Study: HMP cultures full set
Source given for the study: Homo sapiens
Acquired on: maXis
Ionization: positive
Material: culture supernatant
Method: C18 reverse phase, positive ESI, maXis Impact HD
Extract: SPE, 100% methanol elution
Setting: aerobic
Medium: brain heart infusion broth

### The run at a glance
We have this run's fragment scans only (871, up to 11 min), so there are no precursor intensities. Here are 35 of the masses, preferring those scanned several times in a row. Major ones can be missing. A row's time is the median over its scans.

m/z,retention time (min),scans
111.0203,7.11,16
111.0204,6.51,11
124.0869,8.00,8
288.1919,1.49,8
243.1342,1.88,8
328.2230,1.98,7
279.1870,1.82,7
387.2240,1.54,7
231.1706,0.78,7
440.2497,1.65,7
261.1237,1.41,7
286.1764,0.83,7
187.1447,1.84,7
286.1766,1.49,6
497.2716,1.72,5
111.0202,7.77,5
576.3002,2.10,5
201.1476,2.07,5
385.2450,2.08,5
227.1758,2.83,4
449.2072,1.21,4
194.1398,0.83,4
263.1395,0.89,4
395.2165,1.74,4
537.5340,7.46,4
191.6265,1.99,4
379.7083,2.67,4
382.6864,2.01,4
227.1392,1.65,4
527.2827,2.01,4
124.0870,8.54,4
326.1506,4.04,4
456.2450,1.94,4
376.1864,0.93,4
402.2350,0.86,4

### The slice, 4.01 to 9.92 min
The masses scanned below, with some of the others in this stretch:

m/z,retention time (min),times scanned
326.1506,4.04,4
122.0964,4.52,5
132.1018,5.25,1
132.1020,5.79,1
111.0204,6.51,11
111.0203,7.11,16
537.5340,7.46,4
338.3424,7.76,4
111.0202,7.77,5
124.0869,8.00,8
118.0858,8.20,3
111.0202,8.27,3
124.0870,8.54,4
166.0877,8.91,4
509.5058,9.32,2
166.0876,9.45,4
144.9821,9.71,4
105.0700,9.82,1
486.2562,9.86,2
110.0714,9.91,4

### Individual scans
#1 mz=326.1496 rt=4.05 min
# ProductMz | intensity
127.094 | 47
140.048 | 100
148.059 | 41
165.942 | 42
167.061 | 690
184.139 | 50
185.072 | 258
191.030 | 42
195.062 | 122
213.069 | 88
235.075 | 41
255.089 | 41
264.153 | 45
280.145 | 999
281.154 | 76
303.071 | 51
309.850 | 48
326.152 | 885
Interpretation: C18H20N3O3+; most likely C18H19N3O3 as [M+H]+. No structure assigned. Estimated probability 0.92.
Structure candidates for C18H19N3O3 [M+H]+, most likely first: CCC(C)C(NC(=O)c1cc2c(cn1)[nH]c1ccccc12)C(=O)O 0.12; CCC(C)C(NC(=O)c1nccc2c1[nH]c1ccccc12)C(=O)O (in silico) 0.09; CC(C)CC(NC(=O)c1cc2c(cn1)[nH]c1ccccc12)C(=O)O 0.05; none of these 0.74
Peaks: m/z 326.152 precursor; m/z 280.145 C17H18N3O+ loss of CH2O2; m/z 255.089 C18H11N2+; m/z 235.075 C16H11O2+ loss of C2H9N3O; m/z 213.069 C17H9+; m/z 195.062 C8H9N3O3+•; m/z 185.072 C11H9N2O+; m/z 167.061 C11H7N2+; m/z 140.048 C10H6N+

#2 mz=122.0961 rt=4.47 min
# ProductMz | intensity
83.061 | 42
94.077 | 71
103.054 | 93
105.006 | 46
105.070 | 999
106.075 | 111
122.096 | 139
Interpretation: Composition C8H12N+; not identified further. Estimated probability 1.00.
Peaks: m/z 122.096 precursor; m/z 105.070 C8H9+ loss of NH3

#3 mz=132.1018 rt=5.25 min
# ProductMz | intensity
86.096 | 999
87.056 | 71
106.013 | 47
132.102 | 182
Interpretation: C6H14NO2+; most likely C6H13NO2 as [M+H]+. No structure assigned. Estimated probability 0.95. Likely class: Carboxylic acids and derivatives.
Peaks: m/z 132.102 precursor; m/z 86.096 C5H12N+ loss of CH2O2

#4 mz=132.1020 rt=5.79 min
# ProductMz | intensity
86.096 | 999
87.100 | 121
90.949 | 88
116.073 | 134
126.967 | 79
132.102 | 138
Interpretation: C6H14NO2+; most likely C6H13NO2 as [M+H]+. No structure assigned. Estimated probability 0.96.
Structure candidates for C6H13NO2 [M+H]+, most likely first: Leucine, CC(C)CC(N)C(=O)O 0.16; Isoleucine, CCC(C)C(N)C(=O)O 0.03; none of these 0.81
Peaks: m/z 132.102 precursor; m/z 86.096 C5H12N+ loss of CH2O2

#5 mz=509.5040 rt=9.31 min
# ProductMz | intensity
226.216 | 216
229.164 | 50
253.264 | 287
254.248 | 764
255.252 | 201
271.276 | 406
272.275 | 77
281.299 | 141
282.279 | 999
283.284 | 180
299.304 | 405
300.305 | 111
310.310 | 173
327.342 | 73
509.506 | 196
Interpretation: C32H65N2O2+; most likely C32H64N2O2 as [M+H]+. No structure assigned. Estimated probability 0.93.
Structure candidates for C32H64N2O2 [M+H]+, most likely first: N-[2-(tetradecanoylamino)ethyl]hexadecanamide, CCCCCCCCCCCCCCCC(=O)NCCNC(=O)CCCCCCCCCCCCC 0.50; none of these 0.50
Peaks: m/z 509.506 precursor; m/z 310.310 C20H40NO+; m/z 299.304 C18H39N2O+; m/z 282.279 C18H36NO+; m/z 254.248 C16H32NO+; m/z 253.264 C16H33N2+; m/z 226.216 C14H28NO+

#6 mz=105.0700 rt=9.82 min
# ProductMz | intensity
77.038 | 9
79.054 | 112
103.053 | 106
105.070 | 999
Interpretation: Composition C8H9+; not identified further. Estimated probability 0.99.
Peaks: m/z 105.070 precursor; m/z 79.054 C6H7+ loss of C2H2; m/z 77.038 C6H5+ loss of C2H4

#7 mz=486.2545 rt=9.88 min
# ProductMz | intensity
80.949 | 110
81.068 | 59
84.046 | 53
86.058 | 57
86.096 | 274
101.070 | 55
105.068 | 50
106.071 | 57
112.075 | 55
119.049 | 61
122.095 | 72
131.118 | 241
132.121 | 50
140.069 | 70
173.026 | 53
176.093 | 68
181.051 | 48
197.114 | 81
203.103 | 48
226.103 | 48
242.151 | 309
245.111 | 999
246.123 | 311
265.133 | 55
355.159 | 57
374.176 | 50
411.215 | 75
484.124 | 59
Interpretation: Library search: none. No confident formula. By mass alone: 131.118 C6H15N2O+, 101.070 C4H9N2O+, 86.096 C5H12N+. Often a marker: 86.096 (leucine or isoleucine immonium); isomers are possible.

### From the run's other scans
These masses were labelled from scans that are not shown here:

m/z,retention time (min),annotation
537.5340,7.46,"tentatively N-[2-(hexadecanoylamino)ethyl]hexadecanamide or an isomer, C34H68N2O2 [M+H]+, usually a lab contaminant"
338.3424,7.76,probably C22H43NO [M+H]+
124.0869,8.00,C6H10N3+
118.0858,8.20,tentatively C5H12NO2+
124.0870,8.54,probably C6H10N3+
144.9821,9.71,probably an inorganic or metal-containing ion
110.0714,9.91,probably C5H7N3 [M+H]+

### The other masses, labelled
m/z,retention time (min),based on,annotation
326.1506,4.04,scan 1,probably C18H19N3O3 [M+H]+
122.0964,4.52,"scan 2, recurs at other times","C8H12N+ (perhaps background, or a peak's tail)"
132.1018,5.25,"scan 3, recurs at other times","probably C6H13NO2 [M+H]+ (perhaps background, or a peak's tail)"
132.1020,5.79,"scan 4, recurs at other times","probably C6H13NO2 [M+H]+ (perhaps background, or a peak's tail)"
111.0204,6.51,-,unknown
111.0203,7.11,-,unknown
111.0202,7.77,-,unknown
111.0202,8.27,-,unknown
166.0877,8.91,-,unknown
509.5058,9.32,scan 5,probably C32H64N2O2 [M+H]+
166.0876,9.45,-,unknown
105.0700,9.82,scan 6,C8H9+
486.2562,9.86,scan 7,unknown